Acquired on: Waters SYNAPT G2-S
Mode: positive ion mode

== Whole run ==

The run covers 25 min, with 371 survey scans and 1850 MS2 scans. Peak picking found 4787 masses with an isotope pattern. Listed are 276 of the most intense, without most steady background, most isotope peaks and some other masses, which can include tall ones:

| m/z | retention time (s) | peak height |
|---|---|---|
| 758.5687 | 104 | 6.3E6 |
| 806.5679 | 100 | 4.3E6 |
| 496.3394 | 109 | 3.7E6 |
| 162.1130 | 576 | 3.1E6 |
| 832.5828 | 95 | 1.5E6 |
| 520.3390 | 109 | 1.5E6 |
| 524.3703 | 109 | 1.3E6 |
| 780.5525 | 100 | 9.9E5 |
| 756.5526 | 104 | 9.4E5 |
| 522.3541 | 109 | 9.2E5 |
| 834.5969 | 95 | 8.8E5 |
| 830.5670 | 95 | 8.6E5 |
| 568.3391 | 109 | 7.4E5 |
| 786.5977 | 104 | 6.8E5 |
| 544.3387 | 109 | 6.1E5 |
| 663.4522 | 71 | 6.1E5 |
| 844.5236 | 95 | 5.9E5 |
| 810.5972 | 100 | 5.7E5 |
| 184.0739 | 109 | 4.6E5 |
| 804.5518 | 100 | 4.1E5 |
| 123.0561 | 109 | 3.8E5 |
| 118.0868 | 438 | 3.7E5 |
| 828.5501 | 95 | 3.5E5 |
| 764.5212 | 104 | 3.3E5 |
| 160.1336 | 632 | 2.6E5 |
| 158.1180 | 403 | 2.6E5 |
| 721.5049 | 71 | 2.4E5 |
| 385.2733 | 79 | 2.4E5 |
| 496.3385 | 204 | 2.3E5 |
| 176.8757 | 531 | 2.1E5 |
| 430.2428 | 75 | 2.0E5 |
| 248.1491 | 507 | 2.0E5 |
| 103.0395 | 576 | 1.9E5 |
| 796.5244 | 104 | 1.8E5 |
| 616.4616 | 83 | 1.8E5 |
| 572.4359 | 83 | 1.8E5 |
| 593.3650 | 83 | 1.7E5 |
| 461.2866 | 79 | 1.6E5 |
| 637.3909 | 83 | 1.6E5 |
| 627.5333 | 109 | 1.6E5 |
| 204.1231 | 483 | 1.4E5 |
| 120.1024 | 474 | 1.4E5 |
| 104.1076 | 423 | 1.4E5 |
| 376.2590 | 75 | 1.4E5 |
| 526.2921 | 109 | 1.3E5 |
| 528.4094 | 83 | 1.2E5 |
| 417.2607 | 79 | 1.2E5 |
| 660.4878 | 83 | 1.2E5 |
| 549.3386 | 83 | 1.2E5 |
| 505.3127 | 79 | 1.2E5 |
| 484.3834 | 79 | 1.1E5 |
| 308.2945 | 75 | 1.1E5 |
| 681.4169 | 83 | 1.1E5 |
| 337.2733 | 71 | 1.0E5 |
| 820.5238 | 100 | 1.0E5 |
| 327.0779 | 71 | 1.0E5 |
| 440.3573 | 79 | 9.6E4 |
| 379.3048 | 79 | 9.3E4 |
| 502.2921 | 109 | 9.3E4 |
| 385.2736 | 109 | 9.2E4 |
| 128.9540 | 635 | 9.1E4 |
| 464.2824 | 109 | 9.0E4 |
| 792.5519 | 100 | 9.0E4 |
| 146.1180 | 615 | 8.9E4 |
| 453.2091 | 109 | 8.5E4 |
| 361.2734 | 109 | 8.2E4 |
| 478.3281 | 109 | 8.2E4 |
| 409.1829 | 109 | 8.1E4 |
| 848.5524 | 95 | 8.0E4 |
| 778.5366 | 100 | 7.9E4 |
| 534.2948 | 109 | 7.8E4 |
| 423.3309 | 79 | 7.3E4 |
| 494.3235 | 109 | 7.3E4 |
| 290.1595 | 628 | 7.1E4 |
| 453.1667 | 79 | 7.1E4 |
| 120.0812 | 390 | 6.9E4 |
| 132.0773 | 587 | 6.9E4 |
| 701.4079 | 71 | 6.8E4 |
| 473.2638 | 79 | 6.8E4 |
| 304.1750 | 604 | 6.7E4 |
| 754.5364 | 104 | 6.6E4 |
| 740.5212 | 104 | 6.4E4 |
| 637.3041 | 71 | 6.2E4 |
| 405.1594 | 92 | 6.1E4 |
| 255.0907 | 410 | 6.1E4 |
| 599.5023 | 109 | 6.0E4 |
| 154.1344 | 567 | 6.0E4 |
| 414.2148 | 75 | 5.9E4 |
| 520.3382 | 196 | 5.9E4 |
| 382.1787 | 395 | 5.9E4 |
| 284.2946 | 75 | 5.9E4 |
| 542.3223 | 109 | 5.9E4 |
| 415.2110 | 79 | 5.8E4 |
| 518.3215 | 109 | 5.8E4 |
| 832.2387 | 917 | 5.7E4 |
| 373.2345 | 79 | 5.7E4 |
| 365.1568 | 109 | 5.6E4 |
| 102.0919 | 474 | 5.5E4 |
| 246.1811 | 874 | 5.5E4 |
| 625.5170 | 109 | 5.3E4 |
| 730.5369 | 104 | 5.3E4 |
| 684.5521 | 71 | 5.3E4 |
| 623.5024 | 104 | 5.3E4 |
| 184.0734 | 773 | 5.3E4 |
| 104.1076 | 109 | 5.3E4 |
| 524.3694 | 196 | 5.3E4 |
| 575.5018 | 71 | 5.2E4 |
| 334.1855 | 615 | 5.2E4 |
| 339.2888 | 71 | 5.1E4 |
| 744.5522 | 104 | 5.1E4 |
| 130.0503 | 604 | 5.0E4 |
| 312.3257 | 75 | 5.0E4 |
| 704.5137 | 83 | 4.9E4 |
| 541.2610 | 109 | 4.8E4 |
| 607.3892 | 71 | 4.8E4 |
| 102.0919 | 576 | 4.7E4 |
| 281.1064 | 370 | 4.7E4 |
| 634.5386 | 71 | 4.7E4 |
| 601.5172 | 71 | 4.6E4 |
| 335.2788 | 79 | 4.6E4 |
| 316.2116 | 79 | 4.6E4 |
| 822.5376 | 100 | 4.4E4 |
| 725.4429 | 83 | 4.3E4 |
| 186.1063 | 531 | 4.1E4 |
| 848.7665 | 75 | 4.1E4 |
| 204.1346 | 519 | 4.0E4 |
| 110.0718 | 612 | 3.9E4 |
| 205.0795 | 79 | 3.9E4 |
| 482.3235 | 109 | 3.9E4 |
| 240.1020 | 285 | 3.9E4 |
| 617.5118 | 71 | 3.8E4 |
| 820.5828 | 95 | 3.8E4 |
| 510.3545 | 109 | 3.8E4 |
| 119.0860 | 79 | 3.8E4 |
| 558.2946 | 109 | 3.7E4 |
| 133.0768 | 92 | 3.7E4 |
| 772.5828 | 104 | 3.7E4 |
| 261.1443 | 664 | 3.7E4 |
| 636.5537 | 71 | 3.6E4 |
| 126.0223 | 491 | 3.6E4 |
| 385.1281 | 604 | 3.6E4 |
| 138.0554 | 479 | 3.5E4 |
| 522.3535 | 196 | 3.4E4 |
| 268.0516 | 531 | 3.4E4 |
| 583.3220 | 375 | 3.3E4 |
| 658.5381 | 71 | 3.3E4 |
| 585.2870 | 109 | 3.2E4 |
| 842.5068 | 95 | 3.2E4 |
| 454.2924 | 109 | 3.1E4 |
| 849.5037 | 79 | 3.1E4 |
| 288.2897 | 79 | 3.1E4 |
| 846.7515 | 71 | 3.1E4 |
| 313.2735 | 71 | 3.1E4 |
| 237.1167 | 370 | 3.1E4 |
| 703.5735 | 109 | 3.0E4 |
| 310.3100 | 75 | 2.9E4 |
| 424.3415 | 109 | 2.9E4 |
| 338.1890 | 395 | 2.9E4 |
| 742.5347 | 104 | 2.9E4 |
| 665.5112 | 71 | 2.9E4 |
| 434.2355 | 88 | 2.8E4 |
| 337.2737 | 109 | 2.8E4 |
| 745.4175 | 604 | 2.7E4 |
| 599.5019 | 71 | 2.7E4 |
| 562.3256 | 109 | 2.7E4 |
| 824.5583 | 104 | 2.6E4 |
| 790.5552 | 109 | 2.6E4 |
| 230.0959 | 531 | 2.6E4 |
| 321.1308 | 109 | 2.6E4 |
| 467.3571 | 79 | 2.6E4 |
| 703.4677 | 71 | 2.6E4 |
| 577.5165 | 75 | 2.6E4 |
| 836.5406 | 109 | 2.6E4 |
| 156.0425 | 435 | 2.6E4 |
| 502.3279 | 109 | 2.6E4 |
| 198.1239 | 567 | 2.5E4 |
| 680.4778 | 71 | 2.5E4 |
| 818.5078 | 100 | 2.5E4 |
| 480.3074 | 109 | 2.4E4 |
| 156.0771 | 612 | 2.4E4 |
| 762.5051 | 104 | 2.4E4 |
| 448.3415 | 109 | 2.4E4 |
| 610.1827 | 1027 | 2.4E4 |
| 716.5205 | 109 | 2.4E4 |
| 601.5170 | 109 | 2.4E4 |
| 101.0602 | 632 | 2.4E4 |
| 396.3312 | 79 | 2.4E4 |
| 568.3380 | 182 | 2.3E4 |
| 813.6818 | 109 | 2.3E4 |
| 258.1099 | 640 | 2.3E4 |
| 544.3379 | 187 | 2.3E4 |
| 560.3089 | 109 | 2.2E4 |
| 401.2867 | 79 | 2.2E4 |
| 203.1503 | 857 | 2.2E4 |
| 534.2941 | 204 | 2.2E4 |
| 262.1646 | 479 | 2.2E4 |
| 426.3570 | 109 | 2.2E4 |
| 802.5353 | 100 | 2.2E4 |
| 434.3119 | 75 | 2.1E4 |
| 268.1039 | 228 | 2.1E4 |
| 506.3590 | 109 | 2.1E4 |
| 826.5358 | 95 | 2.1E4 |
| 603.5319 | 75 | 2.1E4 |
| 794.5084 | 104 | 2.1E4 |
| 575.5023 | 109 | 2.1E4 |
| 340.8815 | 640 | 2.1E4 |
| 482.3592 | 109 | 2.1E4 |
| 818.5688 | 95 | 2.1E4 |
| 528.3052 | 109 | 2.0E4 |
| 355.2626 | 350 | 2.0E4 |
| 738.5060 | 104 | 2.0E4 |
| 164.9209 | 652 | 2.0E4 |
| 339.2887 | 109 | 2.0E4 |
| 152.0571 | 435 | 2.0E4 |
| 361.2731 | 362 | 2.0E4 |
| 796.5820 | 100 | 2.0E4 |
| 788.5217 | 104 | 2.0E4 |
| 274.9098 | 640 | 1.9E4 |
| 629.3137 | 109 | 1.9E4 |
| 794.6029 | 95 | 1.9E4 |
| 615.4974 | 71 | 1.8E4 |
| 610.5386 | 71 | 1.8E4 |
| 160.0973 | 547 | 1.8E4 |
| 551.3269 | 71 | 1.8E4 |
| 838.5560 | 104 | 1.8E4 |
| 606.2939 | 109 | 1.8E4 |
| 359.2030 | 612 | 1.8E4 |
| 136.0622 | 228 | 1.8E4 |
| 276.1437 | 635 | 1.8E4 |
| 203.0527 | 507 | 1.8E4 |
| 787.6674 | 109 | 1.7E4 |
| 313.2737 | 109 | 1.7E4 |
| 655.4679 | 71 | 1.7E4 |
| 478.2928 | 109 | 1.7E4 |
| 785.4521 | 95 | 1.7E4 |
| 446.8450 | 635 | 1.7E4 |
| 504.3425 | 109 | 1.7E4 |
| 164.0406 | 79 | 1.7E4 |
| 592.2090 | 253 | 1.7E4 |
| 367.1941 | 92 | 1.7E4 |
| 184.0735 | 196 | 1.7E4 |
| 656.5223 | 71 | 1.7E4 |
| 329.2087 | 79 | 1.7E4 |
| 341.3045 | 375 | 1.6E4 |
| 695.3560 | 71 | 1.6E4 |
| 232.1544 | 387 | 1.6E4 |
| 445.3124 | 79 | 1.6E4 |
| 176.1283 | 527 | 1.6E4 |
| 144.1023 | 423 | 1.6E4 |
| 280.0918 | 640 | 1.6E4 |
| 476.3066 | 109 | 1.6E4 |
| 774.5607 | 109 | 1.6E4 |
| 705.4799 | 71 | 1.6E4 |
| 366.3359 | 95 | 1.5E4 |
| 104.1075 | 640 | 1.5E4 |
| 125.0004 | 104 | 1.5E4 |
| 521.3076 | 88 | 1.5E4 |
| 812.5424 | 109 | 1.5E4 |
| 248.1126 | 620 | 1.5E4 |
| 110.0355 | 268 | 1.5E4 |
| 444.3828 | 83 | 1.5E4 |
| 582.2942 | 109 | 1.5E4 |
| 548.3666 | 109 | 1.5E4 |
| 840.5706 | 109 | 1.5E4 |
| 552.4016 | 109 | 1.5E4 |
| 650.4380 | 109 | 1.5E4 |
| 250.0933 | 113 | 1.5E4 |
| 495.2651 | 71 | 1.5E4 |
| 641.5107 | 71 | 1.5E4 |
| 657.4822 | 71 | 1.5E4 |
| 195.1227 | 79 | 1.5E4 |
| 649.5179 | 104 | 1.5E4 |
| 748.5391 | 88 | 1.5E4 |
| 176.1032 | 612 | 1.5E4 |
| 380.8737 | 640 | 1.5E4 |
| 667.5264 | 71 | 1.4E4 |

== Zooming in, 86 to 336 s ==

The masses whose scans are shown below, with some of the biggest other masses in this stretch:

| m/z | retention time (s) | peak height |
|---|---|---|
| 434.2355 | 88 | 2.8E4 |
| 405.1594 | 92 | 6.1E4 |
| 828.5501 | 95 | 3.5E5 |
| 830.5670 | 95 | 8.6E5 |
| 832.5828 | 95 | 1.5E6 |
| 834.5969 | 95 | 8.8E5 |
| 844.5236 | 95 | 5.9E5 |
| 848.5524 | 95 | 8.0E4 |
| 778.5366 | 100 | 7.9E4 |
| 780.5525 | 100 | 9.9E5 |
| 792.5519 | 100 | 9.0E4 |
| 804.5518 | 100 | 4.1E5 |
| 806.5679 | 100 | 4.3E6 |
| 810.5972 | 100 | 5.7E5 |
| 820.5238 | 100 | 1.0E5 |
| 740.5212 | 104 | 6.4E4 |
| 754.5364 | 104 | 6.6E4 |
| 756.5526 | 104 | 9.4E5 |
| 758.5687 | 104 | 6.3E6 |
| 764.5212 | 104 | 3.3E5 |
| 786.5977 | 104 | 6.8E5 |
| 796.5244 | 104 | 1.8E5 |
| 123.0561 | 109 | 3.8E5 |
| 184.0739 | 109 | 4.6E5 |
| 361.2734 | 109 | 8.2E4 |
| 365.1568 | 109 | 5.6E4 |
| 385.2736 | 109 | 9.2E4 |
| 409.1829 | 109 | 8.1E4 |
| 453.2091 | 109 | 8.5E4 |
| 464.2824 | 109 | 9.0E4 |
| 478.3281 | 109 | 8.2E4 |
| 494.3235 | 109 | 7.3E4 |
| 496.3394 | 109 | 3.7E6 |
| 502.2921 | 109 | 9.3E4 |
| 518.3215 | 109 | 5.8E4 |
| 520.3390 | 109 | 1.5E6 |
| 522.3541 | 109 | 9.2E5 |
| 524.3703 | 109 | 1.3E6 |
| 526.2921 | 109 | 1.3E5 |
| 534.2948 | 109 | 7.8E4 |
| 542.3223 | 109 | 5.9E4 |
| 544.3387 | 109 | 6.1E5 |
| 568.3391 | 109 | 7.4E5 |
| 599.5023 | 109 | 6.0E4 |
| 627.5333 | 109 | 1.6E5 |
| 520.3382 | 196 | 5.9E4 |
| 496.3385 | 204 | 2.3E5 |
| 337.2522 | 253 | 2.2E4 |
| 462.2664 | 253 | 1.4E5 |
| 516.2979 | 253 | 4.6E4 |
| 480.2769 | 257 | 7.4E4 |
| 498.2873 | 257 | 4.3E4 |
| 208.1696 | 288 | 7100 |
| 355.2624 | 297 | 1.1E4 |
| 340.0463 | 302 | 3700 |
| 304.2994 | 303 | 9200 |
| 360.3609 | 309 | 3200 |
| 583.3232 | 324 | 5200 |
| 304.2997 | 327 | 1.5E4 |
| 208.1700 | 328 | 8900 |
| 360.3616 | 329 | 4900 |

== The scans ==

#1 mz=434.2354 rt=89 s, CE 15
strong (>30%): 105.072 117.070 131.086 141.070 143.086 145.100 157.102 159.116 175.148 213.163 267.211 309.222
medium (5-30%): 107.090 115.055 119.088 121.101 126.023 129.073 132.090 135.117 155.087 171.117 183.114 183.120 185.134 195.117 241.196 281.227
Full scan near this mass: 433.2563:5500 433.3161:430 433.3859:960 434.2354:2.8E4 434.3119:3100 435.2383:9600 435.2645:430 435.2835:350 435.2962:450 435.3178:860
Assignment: A weak lead: FA 22:7 amide of taurine, C24H35NO4S, [M+H]+. Confidence 0.84.
Peaks: 115.055 C9H7+; 117.070 C9H9+; 121.101 C9H13+; 126.023 C2H8NO3S+; 129.073 C7H13S+; 131.086 C10H11+; 135.117 C10H15+; 141.070 C11H9+; 143.086 C11H11+; 157.102 C12H13+; 171.117 C13H15+; 175.148 C13H19+; 183.120 C11H19S+; 195.117 C15H15+; 213.163 C16H21+; 241.196 C18H25+ loss of C6H11NO4S; 267.211 C20H27+ loss of C4H9NO4S; 281.227 C21H29+ loss of C3H7NO4S; 309.222 C22H29O+ loss of C2H7NO3S

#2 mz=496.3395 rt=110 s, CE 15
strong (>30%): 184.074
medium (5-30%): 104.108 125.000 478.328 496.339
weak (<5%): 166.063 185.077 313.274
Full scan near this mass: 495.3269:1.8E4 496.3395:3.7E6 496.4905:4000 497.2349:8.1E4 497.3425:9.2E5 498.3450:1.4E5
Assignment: Fragments are those of a lysophosphatidylcholine. Mass fits LPC 16:0, C24H50NO7P, as [M+H]+. The spectrum gives chain length, not branching or attachment site.
Peaks: 104.108 C5H14NO+; 125.000 C2H6O4P+; 184.074 C5H15NO4P+; 478.328 C24H49NO6P+ loss of H2O; 496.339 precursor

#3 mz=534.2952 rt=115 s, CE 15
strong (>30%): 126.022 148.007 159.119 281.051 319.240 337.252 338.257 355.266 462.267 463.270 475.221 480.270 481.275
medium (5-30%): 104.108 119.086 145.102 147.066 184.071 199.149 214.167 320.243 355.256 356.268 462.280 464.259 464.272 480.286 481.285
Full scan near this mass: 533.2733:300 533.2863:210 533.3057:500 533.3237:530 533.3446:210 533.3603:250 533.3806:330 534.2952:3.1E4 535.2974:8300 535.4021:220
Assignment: Appears at about the same time as scan 2, and the two masses fit one molecule, C24H50NO7P, as [M+H]+ there and [M+K]+ here. Probably LPC 16:0, C24H50NO7P, as [M+K]+. This scan alone may not settle the call. Confidence 0.78.
Peaks: 104.108 C5H14NO+; 119.086 C9H11+; 145.102 C11H13+; 147.066 C6H11O4+; 199.149 C15H19+; 355.266 C22H38KN+•; 475.221 C21H41KO7P+ loss of C3H9N; 480.286 C21H48KNO6P+ loss of C3H2O

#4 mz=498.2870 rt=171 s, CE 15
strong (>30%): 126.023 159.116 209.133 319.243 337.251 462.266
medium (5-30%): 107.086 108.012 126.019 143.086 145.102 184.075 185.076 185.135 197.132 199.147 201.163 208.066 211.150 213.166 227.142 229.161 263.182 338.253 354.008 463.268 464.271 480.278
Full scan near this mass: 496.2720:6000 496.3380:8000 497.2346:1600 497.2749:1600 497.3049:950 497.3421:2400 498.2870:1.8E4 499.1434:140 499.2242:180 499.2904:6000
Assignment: Likely Taurocholic acid, CC(CCC(=O)NCCS(=O)(=O)O)C1CCC2C3C(O)CC4CC(O)CCC4(C)C3CC(O)C12C or a close isomer (C26H45NO7S, [M+H-H2O]+). Confidence 0.80. Likely class: Steroids and steroid derivatives.
Peaks: 107.086 C8H11+; 108.012 C2H6NO2S+; 126.019 C5H4NO3+; 126.023 C2H8NO3S+; 143.086 C11H11+; 145.102 C11H13+; 184.075 C12H10NO+; 197.132 C15H17+; 201.163 C15H21+; 208.066 C7H14NO4S+; 209.133 C16H17+; 213.166 C13H25S+; 227.142 C16H19O+; 229.161 C16H21O+; 319.243 C24H31+; 337.251 C24H33O+; 462.266 C26H40NO4S+ loss of 2 H2O; 480.278 C26H42NO5S+ loss of H2O
Possible structures for C26H45NO7S [M+H-H2O]+ (probability): Taurocholic acid, CC(CCC(=O)NCCS(=O)(=O)O)C1CCC2C3C(O)CC4CC(O)CCC4(C)C3CC(O)C12C, p=0.44; taurohyocholic acid, CC(CCC(=O)NCCS(=O)(=O)O)C1CCC2C3C(O)C(O)C4CC(O)CCC4(C)C3CCC12C, p=0.04; other, p=0.52

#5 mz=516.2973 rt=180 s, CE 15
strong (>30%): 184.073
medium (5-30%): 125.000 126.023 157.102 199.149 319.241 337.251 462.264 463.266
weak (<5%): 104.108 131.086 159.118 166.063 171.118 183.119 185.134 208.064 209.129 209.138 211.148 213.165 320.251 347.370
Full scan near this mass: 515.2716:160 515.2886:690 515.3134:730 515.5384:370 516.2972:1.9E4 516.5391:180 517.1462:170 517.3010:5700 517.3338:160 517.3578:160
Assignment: By mass alone: 157.102 C12H13+.

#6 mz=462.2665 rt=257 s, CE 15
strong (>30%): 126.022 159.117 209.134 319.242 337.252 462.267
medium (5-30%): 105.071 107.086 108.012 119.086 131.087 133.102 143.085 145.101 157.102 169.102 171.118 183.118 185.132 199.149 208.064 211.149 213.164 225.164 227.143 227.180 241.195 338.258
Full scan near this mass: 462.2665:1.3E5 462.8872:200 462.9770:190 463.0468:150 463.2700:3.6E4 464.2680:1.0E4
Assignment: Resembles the [M+H-2H2O]+ spectrum of Taurodeoxycholic acid (CC(CCC(=O)NCCS(=O)(=O)O)C1CCC2C3CCC4CC(O)CCC4(C)C3CC(O)C12C, m/z 464.2829); the precursor differs by -H2. 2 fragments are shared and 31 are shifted. Ion formula C26H40NO4S+. The link is tentative.
Peaks: 107.086 C8H11+; 119.086 C9H11+; 126.022 C2H8NO3S+; 133.102 C10H13+; 143.085 C11H11+; 145.101 C11H13+; 157.102 C12H13+; 159.117 C12H15+; 171.118 C13H15+; 183.118 C14H15+; 185.132 C14H17+; 199.149 C15H19+; 208.064 C7H14NO4S+; 209.134 C16H17+; 211.149 C16H19+; 213.164 C16H21+; 225.164 C17H21+; 227.143 C16H19O+; 227.180 C17H23+; 241.195 C18H25+; 319.242 C24H31+; 337.252 C24H33O+ loss of C2H7NO3S; 462.267 precursor

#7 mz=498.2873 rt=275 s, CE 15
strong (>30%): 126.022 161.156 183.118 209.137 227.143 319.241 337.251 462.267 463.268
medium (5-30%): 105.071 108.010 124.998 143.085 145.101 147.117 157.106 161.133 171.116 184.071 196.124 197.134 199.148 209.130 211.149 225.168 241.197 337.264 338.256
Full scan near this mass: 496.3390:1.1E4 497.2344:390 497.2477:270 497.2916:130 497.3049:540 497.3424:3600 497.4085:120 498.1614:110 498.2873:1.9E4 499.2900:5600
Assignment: The ion is C26H44NO6S+. Confidence 1.00. Likely class: Steroids and steroid derivatives.
Peaks: 105.071 C8H9+; 108.010 C2H6NO2S+; 126.022 C2H8NO3S+; 143.085 C11H11+; 145.101 C11H13+; 147.117 C11H15+; 157.106 C9H17S+; 161.133 C12H17+; 171.116 C13H15+; 183.118 C14H15+; 196.124 C15H16+•; 197.134 C15H17+; 199.148 C15H19+; 209.137 C13H21S+; 211.149 C16H19+; 225.168 C14H25S+; 227.143 C16H19O+; 241.197 C18H25+; 319.241 C24H31+; 337.251 C24H33O+; 337.264 C20H35NO3+•; 462.267 C26H40NO4S+ loss of 2 H2O

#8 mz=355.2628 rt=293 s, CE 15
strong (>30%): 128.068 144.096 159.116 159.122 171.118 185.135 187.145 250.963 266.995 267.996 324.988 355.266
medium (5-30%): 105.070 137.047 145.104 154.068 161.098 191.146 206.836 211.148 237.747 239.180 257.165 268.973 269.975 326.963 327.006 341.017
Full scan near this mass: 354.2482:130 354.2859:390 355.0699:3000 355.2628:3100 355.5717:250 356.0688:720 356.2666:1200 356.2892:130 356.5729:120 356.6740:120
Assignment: Best ion formula, uncertain: C24H35O2+. Much of the strong signal is not assigned to this ion. The spectrum may be mixed.

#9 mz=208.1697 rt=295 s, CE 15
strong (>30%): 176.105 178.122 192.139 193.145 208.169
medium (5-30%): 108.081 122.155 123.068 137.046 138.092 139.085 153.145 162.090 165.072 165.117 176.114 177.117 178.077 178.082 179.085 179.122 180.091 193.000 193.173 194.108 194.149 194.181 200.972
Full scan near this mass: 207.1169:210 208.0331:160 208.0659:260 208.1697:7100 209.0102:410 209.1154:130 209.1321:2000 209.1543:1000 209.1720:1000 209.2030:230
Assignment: Best ion formula, uncertain: C13H22NO+.

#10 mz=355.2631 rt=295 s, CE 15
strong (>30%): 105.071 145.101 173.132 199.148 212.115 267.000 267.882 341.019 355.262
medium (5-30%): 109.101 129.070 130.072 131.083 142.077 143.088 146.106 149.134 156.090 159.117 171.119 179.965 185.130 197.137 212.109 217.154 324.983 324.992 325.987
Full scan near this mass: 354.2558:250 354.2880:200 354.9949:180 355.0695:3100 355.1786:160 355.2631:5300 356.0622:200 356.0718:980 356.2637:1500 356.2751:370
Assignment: Best ion formula, uncertain: C24H35O2+. Much of the strong signal is not assigned to this ion. The spectrum may be mixed.

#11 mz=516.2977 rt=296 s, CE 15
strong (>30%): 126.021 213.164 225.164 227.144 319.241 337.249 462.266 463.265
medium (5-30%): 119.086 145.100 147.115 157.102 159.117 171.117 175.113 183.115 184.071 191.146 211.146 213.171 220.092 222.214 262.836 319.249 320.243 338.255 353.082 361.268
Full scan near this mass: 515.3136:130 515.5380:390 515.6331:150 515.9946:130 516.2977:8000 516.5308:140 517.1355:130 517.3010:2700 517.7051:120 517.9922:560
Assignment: Taurocholic acid, CC(CCC(=O)NCCS(=O)(=O)O)C1CCC2C3C(O)CC4CC(O)CCC4(C)C3CC(O)C12C or a close isomer (C26H45NO7S, [M+H]+). Confidence 0.93. Likely class: Steroids and steroid derivatives.
Peaks: 119.086 C9H11+; 126.021 C2H8NO3S+; 157.102 C12H13+; 159.117 C12H15+; 171.117 C13H15+; 175.113 C12H15O+; 191.146 C10H23OS+; 213.164 C16H21+; 220.092 C13H16OS+•; 225.164 C17H21+; 227.144 C16H19O+; 319.241 C24H31+; 319.249 C17H35O5+ loss of C9H11NO2S
Possible structures for C26H45NO7S [M+H]+ (probability): Taurocholic acid, CC(CCC(=O)NCCS(=O)(=O)O)C1CCC2C3C(O)CC4CC(O)CCC4(C)C3CC(O)C12C, p=0.16; CC(CCC(=O)NCCS(=O)(=O)O)C1CCC2C3(O)CCC4CC(O)CCC4(C)C3CC(O)C12C, p=0.08; taurohyocholic acid, CC(CCC(=O)NCCS(=O)(=O)O)C1CCC2C3C(O)C(O)C4CC(O)CCC4(C)C3CCC12C, p=0.06; CC(CCC(=O)NCCS(=O)(=O)O)C1CCC2C3C(O)CC4CC(O)CCC4(C)C3C(O)CC12C, p=0.04; other, p=0.66

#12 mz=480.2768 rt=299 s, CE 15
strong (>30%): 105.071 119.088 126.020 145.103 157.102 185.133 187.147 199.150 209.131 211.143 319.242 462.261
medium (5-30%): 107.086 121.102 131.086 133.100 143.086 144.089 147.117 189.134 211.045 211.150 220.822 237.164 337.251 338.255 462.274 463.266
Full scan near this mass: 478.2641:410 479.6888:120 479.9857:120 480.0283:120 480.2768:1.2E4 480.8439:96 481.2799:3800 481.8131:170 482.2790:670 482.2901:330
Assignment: This mass peaks at the same time as that of scan 4, and the two masses fit one molecule, C26H45NO7S, as [M+H-H2O]+ there and [M+H-2H2O]+ here. So this ion is probably C26H42NO5S+.
Peaks: 105.071 C8H9+; 107.086 C8H11+; 119.088 C6H15S+; 121.102 C9H13+; 131.086 C10H11+; 143.086 C11H11+; 147.117 C11H15+; 157.102 C12H13+; 185.133 C14H17+; 199.150 C12H23S+; 209.131 C16H17+; 211.045 C13H9NS+•; 211.150 C16H19+; 237.164 C18H21+; 319.242 C24H31+

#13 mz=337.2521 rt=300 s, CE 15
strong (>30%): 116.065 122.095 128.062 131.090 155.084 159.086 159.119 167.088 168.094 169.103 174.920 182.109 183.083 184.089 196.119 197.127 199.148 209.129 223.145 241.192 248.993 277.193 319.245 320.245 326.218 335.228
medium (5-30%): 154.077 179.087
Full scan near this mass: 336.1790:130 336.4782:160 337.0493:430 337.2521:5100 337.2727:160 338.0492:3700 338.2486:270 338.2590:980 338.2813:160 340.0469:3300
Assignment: This mass peaks at the same time as that of scan 4, which has this ion among its fragments, so it may be a piece formed before the scan. From this scan alone: Best ion formula, uncertain: C24H33O+. This scan alone may not settle the call. Much of the strong signal is not assigned to this ion.

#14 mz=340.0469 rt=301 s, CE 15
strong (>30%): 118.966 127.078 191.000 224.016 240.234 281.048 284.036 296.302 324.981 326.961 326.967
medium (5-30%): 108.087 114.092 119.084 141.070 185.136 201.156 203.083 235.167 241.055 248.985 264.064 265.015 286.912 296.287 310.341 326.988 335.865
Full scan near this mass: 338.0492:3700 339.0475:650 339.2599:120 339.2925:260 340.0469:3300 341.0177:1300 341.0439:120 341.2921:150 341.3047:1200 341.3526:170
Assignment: Precursor loses C2H5NO2 to 265.015, C3H9NO2 to 248.985. By mass alone: 141.070 C11H9+, 114.092 C6H12NO+.

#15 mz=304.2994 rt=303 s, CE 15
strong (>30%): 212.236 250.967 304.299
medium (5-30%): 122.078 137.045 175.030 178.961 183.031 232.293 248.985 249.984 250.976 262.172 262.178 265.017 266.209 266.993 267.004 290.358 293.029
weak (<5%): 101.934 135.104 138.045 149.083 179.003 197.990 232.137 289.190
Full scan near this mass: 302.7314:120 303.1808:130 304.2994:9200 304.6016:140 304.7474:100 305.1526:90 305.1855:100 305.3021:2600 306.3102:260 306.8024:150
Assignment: [M]+ of C21H38N; a weak lead is Benzododecinium, CCCCCCCCCCCC[N+](C)(C)Cc1ccccc1 or something close to it. Confidence 0.57. Likely class: Benzene and substituted derivatives.
Peaks: 212.236 C14H30N+ loss of C7H8; 304.299 precursor

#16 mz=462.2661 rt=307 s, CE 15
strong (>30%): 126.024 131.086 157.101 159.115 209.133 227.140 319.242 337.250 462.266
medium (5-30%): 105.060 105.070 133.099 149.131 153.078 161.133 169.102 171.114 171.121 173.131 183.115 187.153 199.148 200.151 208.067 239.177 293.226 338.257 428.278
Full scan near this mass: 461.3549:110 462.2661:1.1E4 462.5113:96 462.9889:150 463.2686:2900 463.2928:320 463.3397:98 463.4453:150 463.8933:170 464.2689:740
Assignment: This mass peaks at the same time as that of scan 7, and together they fit one molecule, C26H43NO6S, as [M+H]+ there and [M+H-2H2O]+ here. So this ion is probably C26H40NO4S+.

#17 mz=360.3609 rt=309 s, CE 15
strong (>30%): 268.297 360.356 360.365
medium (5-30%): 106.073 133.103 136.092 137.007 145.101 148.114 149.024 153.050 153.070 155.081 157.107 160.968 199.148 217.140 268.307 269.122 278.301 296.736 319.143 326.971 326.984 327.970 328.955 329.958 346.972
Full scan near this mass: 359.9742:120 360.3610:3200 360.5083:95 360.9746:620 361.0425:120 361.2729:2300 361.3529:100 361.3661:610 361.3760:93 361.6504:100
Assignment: Best ion formula, uncertain: C25H46N+. Much of the strong signal is not assigned to this ion.

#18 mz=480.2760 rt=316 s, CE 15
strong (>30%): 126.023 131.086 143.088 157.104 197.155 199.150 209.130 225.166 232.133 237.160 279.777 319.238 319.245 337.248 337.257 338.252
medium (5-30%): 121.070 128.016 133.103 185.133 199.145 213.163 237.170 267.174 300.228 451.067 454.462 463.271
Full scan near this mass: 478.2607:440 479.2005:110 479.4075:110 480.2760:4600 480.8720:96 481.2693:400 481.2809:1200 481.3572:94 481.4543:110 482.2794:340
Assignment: This mass peaks at the same time as that of scan 4, and the two masses fit one molecule, C26H45NO7S, as [M+H-H2O]+ there and [M+H-2H2O]+ here. That would make the ion C26H42NO5S+.
Peaks: 126.023 C2H8NO3S+; 128.016 C5H6NOS+; 131.086 C10H11+; 133.103 C10H13+; 157.104 C9H17S+; 185.133 C14H17+; 197.155 C12H21O2+; 213.163 C16H21+; 225.166 C17H21+; 232.133 C14H18NO2+; 237.170 C11H25O5+; 267.174 C19H23O+; 337.257 C21H37OS+ loss of C5H5NO4; 338.252 C20H36NOS+ loss of C6H6O4

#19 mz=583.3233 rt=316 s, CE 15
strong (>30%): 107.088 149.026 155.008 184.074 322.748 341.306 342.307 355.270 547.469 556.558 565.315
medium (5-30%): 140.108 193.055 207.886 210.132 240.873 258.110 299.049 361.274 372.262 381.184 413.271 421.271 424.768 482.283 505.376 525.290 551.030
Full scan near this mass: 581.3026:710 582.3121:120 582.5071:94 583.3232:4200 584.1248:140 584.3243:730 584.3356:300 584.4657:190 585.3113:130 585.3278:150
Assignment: Precursor loses H2O to 565.315, C6H10O5 to 421.271. By mass alone: 140.108 C8H14NO+.

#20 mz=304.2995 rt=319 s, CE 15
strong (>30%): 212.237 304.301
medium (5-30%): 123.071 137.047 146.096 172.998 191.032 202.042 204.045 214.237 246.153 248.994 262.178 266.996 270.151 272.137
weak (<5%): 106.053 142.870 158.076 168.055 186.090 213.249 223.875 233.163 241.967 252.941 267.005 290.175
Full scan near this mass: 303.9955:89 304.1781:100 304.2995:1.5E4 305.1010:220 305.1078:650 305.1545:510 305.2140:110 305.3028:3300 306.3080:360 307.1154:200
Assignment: [M]+ of C21H38N; a weak lead is Benzododecinium, CCCCCCCCCCCC[N+](C)(C)Cc1ccccc1 or something close to it.

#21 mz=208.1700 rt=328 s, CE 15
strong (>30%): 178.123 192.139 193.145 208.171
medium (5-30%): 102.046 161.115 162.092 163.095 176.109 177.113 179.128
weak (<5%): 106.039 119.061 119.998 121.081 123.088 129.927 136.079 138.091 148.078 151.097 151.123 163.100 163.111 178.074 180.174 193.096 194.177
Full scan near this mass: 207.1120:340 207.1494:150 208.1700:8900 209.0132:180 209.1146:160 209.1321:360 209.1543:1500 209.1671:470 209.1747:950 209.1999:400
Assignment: Best ion formula, uncertain: C13H22NO+. Confidence 0.57.
Peaks: 138.091 C8H12NO+ loss of C5H10; 178.123 C11H16NO+ loss of C2H6; 192.139 C12H18NO+ loss of CH4; 193.145 C12H19NO+•; 208.171 precursor
Possible structures for C13H21NO [M+H]+ (probability): CC(C)(C)c1ccc(O)c(C(C)(C)C)n1 (in silico), p=0.13; other, p=0.87

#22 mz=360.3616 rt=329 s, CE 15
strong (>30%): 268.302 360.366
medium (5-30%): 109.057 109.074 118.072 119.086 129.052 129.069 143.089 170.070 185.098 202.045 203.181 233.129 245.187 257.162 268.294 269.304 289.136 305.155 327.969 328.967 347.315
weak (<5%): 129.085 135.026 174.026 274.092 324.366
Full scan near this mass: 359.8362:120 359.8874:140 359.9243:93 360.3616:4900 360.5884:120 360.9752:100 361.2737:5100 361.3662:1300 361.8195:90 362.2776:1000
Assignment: [M]+ of C25H46N; a weak lead is Cetalkonium, CCCCCCCCCCCCCCCC[N+](C)(C)Cc1ccccc1 or something close to it.

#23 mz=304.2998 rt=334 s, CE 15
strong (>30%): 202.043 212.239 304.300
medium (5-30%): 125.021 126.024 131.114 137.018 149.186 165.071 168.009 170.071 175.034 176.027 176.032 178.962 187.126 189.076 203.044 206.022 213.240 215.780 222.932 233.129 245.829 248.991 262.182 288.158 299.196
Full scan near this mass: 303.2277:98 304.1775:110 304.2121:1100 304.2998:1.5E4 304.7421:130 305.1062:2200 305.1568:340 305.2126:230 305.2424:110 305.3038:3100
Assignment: Best ion formula, uncertain: C21H38N+. Much of the strong signal is not assigned to this ion.

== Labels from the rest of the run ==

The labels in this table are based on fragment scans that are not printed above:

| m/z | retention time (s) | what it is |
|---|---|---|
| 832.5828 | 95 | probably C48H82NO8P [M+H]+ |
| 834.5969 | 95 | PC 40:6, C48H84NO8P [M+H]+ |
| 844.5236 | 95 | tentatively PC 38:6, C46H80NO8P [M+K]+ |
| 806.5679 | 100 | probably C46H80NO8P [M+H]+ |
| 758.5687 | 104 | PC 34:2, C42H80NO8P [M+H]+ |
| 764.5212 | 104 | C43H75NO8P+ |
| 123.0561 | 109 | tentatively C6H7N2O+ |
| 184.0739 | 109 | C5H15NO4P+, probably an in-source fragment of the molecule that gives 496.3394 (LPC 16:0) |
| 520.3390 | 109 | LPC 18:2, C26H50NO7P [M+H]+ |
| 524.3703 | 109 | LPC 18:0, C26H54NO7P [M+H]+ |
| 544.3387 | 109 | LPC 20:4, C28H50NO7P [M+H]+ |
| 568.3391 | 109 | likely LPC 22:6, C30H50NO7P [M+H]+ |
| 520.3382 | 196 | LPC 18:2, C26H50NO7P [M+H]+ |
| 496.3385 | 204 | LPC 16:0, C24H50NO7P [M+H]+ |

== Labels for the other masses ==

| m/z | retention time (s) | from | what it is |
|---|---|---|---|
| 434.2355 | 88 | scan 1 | tentatively FA 22:7 amide of taurine, C24H35NO4S [M+H]+ |
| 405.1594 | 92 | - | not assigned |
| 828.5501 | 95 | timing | probably [M+Na]+ of the molecule that gives 844.5236 (tentatively PC 38:6) |
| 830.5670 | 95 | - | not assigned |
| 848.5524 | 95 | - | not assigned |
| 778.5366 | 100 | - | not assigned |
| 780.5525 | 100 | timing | probably [M+Na]+ of the molecule that gives 758.5687 (PC 34:2) |
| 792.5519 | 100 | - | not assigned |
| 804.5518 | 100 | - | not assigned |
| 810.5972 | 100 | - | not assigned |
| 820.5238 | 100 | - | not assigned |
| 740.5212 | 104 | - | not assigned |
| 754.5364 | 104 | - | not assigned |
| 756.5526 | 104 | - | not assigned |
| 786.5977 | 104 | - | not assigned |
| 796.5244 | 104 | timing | probably [M+K]+ of the molecule that gives 758.5687 (PC 34:2) |
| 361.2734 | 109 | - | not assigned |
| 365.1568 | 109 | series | likely a PEG-type polymer or detergent, in a series with steps of C2H4O |
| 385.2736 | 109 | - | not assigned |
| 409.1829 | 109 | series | likely a PEG-type polymer or detergent, in a series with steps of C2H4O |
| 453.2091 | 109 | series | likely a PEG-type polymer or detergent, in a series with steps of C2H4O |
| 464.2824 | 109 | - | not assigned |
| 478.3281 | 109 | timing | probably [M+H-H2O]+ of the molecule that gives 496.3394 (LPC 16:0) |
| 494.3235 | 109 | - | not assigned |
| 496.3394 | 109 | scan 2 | LPC 16:0, C24H50NO7P [M+H]+ |
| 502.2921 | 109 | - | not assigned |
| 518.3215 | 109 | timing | probably [M+Na]+ of the molecule that gives 496.3394 (LPC 16:0) |
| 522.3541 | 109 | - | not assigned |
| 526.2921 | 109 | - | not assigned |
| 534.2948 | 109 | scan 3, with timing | probably [M+K]+ of the molecule that gives 496.3394 (LPC 16:0) |
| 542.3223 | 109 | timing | probably [M+Na]+ of the molecule that gives 520.3390 (LPC 18:2) |
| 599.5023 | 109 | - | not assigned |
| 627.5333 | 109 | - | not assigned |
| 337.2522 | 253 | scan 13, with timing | C24H33O+, probably an in-source fragment of the molecule that gives 498.2873 (likely Taurocholic acid or an isomer) |
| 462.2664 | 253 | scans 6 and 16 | C26H40NO4S+ |
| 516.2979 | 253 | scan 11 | Taurocholic acid or an isomer, C26H45NO7S [M+H]+ |
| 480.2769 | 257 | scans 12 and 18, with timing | probably [M+H-2H2O]+ of the molecule that gives 516.2979 (Taurocholic acid or an isomer) |
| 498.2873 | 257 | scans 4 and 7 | likely Taurocholic acid or an isomer, C26H45NO7S [M+H-H2O]+ |
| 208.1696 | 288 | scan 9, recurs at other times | tentatively C13H22NO+ (perhaps background, or a peak's tail) |
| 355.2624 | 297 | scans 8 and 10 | tentatively C24H35O2+ (the spectrum may be mixed) |
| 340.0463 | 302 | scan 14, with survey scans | probably an isotope peak of 338.0492 |
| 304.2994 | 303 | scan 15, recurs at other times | tentatively Benzododecinium or an isomer, C21H38N [M]+, usually a lab contaminant (perhaps background, or a peak's tail) |
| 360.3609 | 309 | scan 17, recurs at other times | tentatively C25H46N+ (the spectrum may be mixed) (perhaps background, or a peak's tail) |
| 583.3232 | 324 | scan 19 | not assigned |
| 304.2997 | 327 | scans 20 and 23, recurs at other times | tentatively Benzododecinium or an isomer, C21H38N [M]+, usually a lab contaminant (perhaps background, or a peak's tail) |
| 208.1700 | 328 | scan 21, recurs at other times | tentatively C13H22NO+ (perhaps background, or a peak's tail) |
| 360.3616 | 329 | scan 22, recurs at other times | tentatively Cetalkonium or an isomer, C25H46N [M]+, usually a lab contaminant (perhaps background, or a peak's tail) |

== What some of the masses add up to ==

- At 95 s, 2 masses probably come from one molecule, tentatively PC 38:6 (C46H80NO8P): 844.5236 [M+K]+ and 828.5501 [M+Na]+.
- At 104 s, 3 masses probably come from one molecule, PC 34:2 (C42H80NO8P): 758.5687 [M+H]+, 780.5525 [M+Na]+ and 796.5244 [M+K]+.
- At 109 s, 5 masses probably come from one molecule, LPC 16:0 (C24H50NO7P): 496.3394 [M+H]+, 518.3215 [M+Na]+, 534.2948 [M+K]+, 478.3281 [M+H-H2O]+ and 184.0739 fragment.
- At 109 s, 2 masses probably come from one molecule, LPC 18:2 (C26H50NO7P): 520.3390 [M+H]+ and 542.3223 [M+Na]+.
- At 253 s, 2 masses probably come from one molecule, Taurocholic acid or an isomer (C26H45NO7S): 516.2979 [M+H]+ and 480.2769 [M+H-2H2O]+.
- At 257 s, 2 masses probably come from one molecule, likely Taurocholic acid or an isomer (C26H45NO7S): 498.2873 [M+H-H2O]+ and 337.2522 fragment.